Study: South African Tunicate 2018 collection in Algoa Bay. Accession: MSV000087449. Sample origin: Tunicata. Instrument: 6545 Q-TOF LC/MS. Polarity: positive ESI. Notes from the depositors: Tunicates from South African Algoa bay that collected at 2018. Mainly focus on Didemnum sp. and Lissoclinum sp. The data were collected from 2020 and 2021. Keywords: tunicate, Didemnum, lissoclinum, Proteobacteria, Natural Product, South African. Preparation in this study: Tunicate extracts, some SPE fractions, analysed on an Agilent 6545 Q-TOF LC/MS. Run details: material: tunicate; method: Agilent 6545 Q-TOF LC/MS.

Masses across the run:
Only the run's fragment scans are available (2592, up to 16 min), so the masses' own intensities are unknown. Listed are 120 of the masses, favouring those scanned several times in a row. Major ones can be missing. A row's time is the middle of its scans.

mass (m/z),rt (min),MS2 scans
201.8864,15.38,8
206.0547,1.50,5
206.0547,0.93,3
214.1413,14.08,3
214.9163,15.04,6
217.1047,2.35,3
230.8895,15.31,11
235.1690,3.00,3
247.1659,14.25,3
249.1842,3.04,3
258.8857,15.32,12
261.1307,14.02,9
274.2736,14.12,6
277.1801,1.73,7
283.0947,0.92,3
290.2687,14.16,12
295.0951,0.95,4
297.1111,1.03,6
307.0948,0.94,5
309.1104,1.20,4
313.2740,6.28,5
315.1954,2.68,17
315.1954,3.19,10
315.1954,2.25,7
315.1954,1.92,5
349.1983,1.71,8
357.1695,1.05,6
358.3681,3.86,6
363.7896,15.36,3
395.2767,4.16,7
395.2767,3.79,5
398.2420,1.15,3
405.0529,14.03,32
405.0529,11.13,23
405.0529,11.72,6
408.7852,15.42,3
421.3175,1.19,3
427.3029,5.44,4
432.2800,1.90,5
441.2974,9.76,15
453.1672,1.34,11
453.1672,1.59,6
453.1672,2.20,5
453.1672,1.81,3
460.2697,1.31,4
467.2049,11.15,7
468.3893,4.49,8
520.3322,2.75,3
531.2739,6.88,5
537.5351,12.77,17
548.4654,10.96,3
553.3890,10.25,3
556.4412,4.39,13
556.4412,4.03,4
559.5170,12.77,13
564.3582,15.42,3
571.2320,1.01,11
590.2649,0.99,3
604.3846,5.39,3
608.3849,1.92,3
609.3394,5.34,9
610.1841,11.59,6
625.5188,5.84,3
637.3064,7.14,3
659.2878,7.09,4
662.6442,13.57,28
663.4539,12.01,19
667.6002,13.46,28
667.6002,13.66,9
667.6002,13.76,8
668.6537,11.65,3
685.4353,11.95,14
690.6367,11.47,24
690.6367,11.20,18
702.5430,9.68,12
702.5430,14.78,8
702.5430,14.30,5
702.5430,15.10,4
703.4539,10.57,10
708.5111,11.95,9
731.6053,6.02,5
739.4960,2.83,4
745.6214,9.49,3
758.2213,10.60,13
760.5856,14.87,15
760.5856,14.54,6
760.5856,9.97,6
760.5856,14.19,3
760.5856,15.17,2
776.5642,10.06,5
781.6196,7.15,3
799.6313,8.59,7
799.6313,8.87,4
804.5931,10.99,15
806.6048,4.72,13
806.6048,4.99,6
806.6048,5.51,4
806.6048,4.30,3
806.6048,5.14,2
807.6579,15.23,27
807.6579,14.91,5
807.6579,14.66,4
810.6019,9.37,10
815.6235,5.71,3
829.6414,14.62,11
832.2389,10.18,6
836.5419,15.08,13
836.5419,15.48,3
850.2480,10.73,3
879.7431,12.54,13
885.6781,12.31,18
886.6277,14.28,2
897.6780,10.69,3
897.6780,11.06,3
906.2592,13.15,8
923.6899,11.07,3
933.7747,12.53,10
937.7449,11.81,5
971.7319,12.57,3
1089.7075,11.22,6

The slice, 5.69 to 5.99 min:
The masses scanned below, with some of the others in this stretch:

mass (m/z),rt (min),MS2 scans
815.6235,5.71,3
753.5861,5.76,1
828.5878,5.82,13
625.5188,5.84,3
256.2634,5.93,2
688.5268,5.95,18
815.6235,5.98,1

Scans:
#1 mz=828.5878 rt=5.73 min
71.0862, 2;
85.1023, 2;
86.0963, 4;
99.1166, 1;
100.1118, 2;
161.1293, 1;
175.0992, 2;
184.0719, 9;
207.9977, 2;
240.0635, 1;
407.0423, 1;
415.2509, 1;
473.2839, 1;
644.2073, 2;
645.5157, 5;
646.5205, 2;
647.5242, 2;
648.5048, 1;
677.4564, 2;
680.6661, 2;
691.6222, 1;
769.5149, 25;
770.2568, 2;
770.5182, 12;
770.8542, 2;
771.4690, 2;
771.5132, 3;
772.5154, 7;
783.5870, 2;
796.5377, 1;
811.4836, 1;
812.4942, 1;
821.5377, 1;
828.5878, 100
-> C47H84NNaO7P+; most likely C47H84NO7P as [M+Na]+. No structure assigned.
Peak formulas, by exact mass:
- 71.0862 C5H11+
- 86.0963 C5H12N+
- 100.1118 C6H14N+
- 207.9977 C3H8NNaO6P+
- 677.4564 C39H66O7P+
- 769.5149 C44H75NaO7P+ (loss of C3H9N)
- 771.5132 C43H75NNaO7P+•
- 828.5878 precursor

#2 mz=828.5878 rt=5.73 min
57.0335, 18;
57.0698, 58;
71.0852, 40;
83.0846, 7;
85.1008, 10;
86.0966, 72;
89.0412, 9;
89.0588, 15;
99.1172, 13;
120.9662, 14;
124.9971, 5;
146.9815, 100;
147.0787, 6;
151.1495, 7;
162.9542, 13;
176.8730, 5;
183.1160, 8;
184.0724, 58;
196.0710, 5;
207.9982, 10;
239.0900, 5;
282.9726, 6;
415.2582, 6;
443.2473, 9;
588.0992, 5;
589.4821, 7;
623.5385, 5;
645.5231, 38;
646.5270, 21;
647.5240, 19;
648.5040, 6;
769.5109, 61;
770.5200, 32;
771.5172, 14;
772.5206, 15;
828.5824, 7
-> Tentative composition C47H84NNaO7P+.
Peak formulas, by exact mass:
- 57.0335 C3H5O+
- 57.0698 C4H9+
- 71.0852 C5H11+
- 83.0846 C6H11+
- 85.1008 C6H13+
- 86.0966 C5H12N+
- 99.1172 C7H15+
- 146.9815 C2H5NaO4P+
- 147.0787 C8H12NaO+
- 183.1160 C14H15+
- 207.9982 C3H8NNaO6P+
- 646.5270 C38H74NNaO3P+
- 769.5109 C44H75NaO7P+ (loss of C3H9N)
- 770.5200 C44H76NaO7P+•
- 772.5206 C43H76NNaO7P+ (loss of C4H8)
- 828.5824 precursor

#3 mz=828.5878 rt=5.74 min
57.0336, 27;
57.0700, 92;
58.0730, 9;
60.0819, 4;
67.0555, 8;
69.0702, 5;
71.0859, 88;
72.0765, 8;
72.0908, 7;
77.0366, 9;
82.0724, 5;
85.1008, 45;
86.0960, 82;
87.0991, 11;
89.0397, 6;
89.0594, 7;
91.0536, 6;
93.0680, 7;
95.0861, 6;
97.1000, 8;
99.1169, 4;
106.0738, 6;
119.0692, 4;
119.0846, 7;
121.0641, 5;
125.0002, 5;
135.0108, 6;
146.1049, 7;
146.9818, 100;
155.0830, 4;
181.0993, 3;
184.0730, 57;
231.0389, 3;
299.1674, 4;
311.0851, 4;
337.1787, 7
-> Tentative composition C47H84NNaO7P+.
Peak formulas, by exact mass:
- 57.0336 C3H5O+
- 57.0700 C4H9+
- 69.0702 C5H9+
- 71.0859 C5H11+
- 85.1008 C6H13+
- 86.0960 C5H12N+
- 91.0536 C7H7+
- 95.0861 C7H11+
- 99.1169 C7H15+
- 119.0846 C9H11+
- 121.0641 C8H9O+
- 146.9818 C2H5NaO4P+

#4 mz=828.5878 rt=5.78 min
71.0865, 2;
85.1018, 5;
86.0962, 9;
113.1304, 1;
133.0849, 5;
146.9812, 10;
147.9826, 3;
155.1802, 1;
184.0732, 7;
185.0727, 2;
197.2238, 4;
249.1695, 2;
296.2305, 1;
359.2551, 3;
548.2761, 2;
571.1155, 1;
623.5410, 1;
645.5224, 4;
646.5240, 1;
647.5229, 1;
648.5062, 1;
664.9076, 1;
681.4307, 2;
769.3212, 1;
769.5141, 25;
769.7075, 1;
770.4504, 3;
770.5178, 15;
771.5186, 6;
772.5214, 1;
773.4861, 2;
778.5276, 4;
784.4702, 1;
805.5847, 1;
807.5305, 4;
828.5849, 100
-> C47H84NNaO7P+; most likely C47H84NO7P as [M+Na]+. No structure assigned. Class: Glycerophospholipids.
Peak formulas, by exact mass:
- 85.1018 C6H13+
- 86.0962 C5H12N+
- 146.9812 C2H5NaO4P+
- 155.1802 C11H23+
- 359.2551 C21H36NaO3+
- 548.2761 C27H44NNaO7P+
- 769.5141 C44H75NaO7P+ (loss of C3H9N)
- 770.5178 C44H76NaO7P+•
- 828.5849 precursor

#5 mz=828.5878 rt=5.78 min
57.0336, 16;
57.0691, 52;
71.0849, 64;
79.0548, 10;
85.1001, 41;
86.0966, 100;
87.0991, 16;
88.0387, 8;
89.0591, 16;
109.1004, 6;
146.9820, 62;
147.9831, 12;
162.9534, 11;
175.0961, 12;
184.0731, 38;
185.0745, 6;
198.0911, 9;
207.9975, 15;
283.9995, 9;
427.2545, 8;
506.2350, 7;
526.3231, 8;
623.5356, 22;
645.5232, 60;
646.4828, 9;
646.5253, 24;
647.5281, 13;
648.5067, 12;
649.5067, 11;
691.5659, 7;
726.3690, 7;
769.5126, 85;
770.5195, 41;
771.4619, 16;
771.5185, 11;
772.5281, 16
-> Tentative composition C47H84NNaO7P+.
Peak formulas, by exact mass:
- 57.0336 C3H5O+
- 57.0691 C4H9+
- 71.0849 C5H11+
- 79.0548 C6H7+
- 85.1001 C6H13+
- 86.0966 C5H12N+
- 88.0387 C3H6NO2+
- 109.1004 C8H13+
- 146.9820 C2H5NaO4P+
- 175.0961 C8H15O4+
- 198.0911 C13H12NO+
- 207.9975 C3H8NNaO6P+
- 648.5067 C37H72NNaO4P+
- 769.5126 C44H75NaO7P+ (loss of C3H9N)
- 770.5195 C44H76NaO7P+•
- 772.5281 C43H76NNaO7P+ (loss of C4H8)

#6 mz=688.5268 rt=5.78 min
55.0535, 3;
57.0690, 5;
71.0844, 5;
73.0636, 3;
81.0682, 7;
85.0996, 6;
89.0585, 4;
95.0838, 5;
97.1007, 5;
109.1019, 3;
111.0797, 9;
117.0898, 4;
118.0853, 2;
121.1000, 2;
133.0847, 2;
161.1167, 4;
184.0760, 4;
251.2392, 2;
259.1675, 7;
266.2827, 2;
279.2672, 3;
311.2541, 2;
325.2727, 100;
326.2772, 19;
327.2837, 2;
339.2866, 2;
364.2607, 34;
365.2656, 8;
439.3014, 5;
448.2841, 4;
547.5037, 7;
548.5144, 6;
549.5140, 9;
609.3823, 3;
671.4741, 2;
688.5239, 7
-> Tentative composition C38H75NO7P+.
Peak formulas, by exact mass:
- 57.0690 C4H9+
- 97.1007 C7H13+
- 111.0797 C7H11O+
- 184.0760 C12H10NO+
- 325.2727 C20H37O3+
- 364.2607 C18H39NO4P+
- 548.5144 C32H71NO3P+
- 688.5239 precursor

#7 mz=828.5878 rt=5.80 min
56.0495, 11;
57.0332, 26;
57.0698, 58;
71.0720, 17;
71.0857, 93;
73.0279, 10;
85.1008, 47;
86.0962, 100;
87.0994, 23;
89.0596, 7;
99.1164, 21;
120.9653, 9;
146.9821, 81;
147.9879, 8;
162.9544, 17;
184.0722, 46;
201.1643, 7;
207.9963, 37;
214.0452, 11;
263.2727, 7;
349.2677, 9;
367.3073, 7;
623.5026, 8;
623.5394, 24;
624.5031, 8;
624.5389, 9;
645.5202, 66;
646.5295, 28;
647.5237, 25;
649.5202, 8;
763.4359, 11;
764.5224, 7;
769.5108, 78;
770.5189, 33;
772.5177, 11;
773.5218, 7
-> Tentative composition C47H84NNaO7P+.
Peak formulas, by exact mass:
- 56.0495 C3H6N+
- 57.0332 C3H5O+
- 57.0698 C4H9+
- 71.0857 C5H11+
- 73.0279 C3H5O2+
- 85.1008 C6H13+
- 86.0962 C5H12N+
- 99.1164 C7H15+
- 146.9821 C2H5NaO4P+
- 201.1643 C15H21+
- 263.2727 C19H35+
- 649.5202 C43H69O4+
- 769.5108 C44H75NaO7P+ (loss of C3H9N)
- 770.5189 C44H76NaO7P+•

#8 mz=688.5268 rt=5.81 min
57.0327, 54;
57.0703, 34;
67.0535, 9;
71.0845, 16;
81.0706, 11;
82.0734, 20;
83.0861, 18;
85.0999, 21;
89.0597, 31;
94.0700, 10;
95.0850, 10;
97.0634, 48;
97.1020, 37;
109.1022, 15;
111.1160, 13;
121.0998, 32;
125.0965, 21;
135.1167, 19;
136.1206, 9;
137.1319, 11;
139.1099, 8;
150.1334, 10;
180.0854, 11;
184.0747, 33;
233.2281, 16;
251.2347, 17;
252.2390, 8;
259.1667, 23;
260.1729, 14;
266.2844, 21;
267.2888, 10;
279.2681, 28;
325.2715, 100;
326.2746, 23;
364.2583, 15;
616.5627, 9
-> Ion formula C38H75NO7P+; adduct and structure open.

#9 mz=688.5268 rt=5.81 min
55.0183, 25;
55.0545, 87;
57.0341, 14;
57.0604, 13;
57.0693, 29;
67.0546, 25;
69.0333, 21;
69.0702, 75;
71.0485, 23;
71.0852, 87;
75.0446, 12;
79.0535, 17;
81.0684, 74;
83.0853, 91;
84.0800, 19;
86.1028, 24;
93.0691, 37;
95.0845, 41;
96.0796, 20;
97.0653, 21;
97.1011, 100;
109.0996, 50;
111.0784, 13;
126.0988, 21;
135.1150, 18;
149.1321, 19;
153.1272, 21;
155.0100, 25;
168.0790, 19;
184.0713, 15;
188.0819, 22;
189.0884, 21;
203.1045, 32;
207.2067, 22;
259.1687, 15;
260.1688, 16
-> Tentative composition C38H75NO7P+.
Peak formulas, by exact mass:
- 55.0183 C3H3O+
- 55.0545 C4H7+
- 57.0341 C3H5O+
- 57.0693 C4H9+
- 67.0546 C5H7+
- 69.0333 C4H5O+
- 69.0702 C5H9+
- 71.0485 C4H7O+
- 71.0852 C5H11+
- 75.0446 C3H7O2+
- 79.0535 C6H7+
- 83.0853 C6H11+
- 84.0800 C5H10N+
- 93.0691 C7H9+
- 95.0845 C7H11+
- 97.0653 C6H9O+
- 97.1011 C7H13+
- 149.1321 C11H17+
- 153.1272 C10H17O+
- 155.0100 C3H8O5P+
- 168.0790 C5H15NO3P+
- 259.1687 C17H23O2+

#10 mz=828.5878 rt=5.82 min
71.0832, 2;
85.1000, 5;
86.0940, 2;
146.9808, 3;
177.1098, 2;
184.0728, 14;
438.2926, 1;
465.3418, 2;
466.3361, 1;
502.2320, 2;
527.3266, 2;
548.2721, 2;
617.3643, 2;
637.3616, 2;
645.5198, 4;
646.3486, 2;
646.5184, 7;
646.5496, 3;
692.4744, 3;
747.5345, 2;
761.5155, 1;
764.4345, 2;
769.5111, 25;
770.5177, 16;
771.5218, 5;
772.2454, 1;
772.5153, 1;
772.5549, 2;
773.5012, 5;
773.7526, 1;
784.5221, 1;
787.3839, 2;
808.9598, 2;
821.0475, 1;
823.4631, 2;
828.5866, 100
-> C47H84NNaO7P+; most likely C47H84NO7P as [M+Na]+. No structure assigned. Class: Glycerophospholipids.
Peak formulas, by exact mass:
- 146.9808 C2H5NaO4P+
- 502.2320 C25H38NNaO6P+
- 527.3266 C30H49NaO4P+
- 548.2721 C27H44NNaO7P+
- 747.5345 C44H76O7P+ (loss of C3H8NNa)
- 769.5111 C44H75NaO7P+ (loss of C3H9N)
- 770.5177 C44H76NaO7P+•
- 784.5221 C44H76NNaO7P+ (loss of C3H8)
- 828.5866 precursor

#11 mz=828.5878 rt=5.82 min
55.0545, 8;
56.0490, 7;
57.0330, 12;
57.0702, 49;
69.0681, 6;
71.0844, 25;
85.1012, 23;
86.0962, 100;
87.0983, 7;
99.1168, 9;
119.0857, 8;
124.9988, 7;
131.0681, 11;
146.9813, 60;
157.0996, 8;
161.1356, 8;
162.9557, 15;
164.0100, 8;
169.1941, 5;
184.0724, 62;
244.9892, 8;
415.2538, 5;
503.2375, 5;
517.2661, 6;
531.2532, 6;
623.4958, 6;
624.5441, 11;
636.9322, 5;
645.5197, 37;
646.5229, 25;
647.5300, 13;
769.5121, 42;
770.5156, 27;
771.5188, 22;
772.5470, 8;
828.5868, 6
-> Tentative composition C47H84NNaO7P+.
Peak formulas, by exact mass:
- 55.0545 C4H7+
- 56.0490 C3H6N+
- 57.0330 C3H5O+
- 57.0702 C4H9+
- 85.1012 C6H13+
- 86.0962 C5H12N+
- 99.1168 C7H15+
- 119.0857 C9H11+
- 146.9813 C2H5NaO4P+
- 169.1941 C12H25+
- 517.2661 C27H43NaO6P+
- 769.5121 C44H75NaO7P+ (loss of C3H9N)
- 771.5188 C43H75NNaO7P+•
- 828.5868 precursor

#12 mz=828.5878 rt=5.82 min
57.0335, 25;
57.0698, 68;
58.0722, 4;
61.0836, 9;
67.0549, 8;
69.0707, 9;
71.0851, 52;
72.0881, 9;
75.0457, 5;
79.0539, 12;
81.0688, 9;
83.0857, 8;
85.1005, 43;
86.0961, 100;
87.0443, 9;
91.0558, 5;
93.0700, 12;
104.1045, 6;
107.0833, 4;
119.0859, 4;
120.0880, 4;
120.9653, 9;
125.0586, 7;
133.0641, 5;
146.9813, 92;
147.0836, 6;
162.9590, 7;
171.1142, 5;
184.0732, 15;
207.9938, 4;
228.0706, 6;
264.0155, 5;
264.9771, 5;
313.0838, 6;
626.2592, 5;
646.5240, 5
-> Tentative composition C47H84NNaO7P+.
Peak formulas, by exact mass:
- 57.0335 C3H5O+
- 57.0698 C4H9+
- 67.0549 C5H7+
- 69.0707 C5H9+
- 71.0851 C5H11+
- 79.0539 C6H7+
- 81.0688 C6H9+
- 83.0857 C6H11+
- 85.1005 C6H13+
- 86.0961 C5H12N+
- 87.0443 C4H7O2+
- 93.0700 C7H9+
- 119.0859 C9H11+
- 133.0641 C9H9O+
- 146.9813 C2H5NaO4P+

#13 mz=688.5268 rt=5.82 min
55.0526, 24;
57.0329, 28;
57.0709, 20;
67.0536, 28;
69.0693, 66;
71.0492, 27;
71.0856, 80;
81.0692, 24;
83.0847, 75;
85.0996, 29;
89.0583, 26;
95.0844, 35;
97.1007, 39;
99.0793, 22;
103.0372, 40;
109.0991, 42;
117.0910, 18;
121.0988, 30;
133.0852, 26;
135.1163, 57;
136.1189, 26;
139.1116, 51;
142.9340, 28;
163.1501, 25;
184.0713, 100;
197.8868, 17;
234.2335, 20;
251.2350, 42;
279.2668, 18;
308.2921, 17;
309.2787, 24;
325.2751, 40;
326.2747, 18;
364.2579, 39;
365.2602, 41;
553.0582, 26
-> Ion formula C38H75NO7P+; adduct and structure open.
Peak formulas, by exact mass:
- 57.0329 C3H5O+
- 67.0536 C5H7+
- 69.0693 C5H9+
- 71.0492 C4H7O+
- 71.0856 C5H11+
- 81.0692 C6H9+
- 83.0847 C6H11+
- 97.1007 C7H13+
- 117.0910 C6H13O2+
- 135.1163 C10H15+
- 139.1116 C9H15O+
- 279.2668 C19H35O+
- 309.2787 C20H37O2+
- 325.2751 C20H37O3+

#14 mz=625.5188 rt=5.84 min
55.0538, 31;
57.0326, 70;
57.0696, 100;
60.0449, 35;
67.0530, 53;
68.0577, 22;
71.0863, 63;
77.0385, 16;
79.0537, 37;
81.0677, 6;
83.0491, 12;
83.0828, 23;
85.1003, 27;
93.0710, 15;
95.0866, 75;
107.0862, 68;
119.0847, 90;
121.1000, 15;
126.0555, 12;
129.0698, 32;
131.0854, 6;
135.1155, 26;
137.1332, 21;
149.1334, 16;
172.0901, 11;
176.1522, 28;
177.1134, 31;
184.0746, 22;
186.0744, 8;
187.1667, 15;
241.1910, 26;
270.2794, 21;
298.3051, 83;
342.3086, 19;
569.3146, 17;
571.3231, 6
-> Tentative composition C41H69O4+.

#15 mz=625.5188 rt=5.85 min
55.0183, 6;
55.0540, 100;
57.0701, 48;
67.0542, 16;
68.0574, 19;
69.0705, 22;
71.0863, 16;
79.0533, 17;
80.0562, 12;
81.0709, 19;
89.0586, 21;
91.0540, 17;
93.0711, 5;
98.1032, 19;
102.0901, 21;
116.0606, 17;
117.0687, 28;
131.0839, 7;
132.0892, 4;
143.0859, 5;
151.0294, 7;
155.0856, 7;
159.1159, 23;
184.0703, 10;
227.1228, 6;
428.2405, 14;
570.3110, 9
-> Tentative composition C41H69O4+.
Peak formulas, by exact mass:
- 55.0183 C3H3O+
- 55.0540 C4H7+
- 57.0701 C4H9+
- 67.0542 C5H7+
- 69.0705 C5H9+
- 71.0863 C5H11+
- 79.0533 C6H7+
- 91.0540 C7H7+
- 143.0859 C11H11+
- 155.0856 C12H11+
- 159.1159 C12H15+

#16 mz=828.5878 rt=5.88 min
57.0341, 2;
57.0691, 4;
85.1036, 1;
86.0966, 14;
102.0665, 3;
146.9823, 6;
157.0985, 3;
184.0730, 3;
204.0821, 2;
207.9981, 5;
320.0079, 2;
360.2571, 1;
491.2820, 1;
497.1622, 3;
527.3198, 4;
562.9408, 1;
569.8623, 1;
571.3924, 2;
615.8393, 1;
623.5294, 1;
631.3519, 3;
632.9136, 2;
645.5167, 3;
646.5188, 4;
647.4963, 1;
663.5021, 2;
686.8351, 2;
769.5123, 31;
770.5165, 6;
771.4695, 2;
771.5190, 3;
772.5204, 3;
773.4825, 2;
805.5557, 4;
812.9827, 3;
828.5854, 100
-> Tentative composition C47H84NNaO7P+.
Peak formulas, by exact mass:
- 57.0341 C3H5O+
- 57.0691 C4H9+
- 86.0966 C5H12N+
- 146.9823 C2H5NaO4P+
- 207.9981 C3H8NNaO6P+
- 571.3924 C35H56O4P+
- 769.5123 C44H75NaO7P+ (loss of C3H9N)
- 772.5204 C43H76NNaO7P+ (loss of C4H8)
- 828.5854 precursor

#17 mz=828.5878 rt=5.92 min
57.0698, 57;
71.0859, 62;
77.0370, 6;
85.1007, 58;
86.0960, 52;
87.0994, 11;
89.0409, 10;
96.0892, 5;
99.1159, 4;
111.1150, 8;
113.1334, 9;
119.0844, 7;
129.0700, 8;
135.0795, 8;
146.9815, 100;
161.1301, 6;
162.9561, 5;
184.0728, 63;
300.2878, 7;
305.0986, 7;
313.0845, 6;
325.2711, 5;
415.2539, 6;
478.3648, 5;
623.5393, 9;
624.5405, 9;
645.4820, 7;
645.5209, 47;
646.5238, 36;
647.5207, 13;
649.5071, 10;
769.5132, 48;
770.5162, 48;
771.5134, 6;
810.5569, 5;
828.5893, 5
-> Tentative composition C47H84NNaO7P+.
Peak formulas, by exact mass:
- 57.0698 C4H9+
- 71.0859 C5H11+
- 85.1007 C6H13+
- 86.0960 C5H12N+
- 99.1159 C7H15+
- 113.1334 C8H17+
- 129.0700 C10H9+
- 135.0795 C9H11O+
- 146.9815 C2H5NaO4P+
- 325.2711 C18H38NaO3+
- 769.5132 C44H75NaO7P+ (loss of C3H9N)
- 828.5893 precursor

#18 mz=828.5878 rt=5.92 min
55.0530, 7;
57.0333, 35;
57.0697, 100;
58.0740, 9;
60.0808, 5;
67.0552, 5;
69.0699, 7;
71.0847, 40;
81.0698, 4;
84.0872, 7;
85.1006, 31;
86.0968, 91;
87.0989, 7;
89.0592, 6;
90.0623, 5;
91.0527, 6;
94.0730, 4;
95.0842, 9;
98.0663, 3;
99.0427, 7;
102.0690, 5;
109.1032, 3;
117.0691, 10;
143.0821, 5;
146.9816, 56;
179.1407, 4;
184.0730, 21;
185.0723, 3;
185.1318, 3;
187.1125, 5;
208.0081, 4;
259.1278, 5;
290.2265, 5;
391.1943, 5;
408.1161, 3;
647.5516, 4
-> Tentative composition C47H84NNaO7P+.
Peak formulas, by exact mass:
- 57.0333 C3H5O+
- 57.0697 C4H9+
- 60.0808 C3H10N+
- 67.0552 C5H7+
- 69.0699 C5H9+
- 71.0847 C5H11+
- 85.1006 C6H13+
- 86.0968 C5H12N+
- 117.0691 C9H9+
- 146.9816 C2H5NaO4P+
- 179.1407 C10H20NaO+
- 187.1125 C13H15O+

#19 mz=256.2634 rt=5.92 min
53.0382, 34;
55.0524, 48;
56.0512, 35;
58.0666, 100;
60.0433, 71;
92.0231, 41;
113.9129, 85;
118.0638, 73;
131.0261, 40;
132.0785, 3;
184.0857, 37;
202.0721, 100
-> Ion formula C16H34NO+; adduct and structure open. A better scan would help confirm this. Much of the strong signal is not assigned to this ion.

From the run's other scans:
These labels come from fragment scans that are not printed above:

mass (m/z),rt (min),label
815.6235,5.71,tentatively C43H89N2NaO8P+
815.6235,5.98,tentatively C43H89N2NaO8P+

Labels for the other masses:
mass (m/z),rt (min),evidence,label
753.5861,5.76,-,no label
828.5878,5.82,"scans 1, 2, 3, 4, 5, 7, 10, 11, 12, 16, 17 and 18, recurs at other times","probably C47H84NO7P [M+Na]+ (perhaps background, or a peak's tail)"
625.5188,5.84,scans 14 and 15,tentatively C41H69O4+
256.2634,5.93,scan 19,probably C16H34NO+ (the spectrum may be mixed)
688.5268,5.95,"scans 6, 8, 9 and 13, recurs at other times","tentatively C38H75NO7P+ (perhaps background, or a peak's tail)"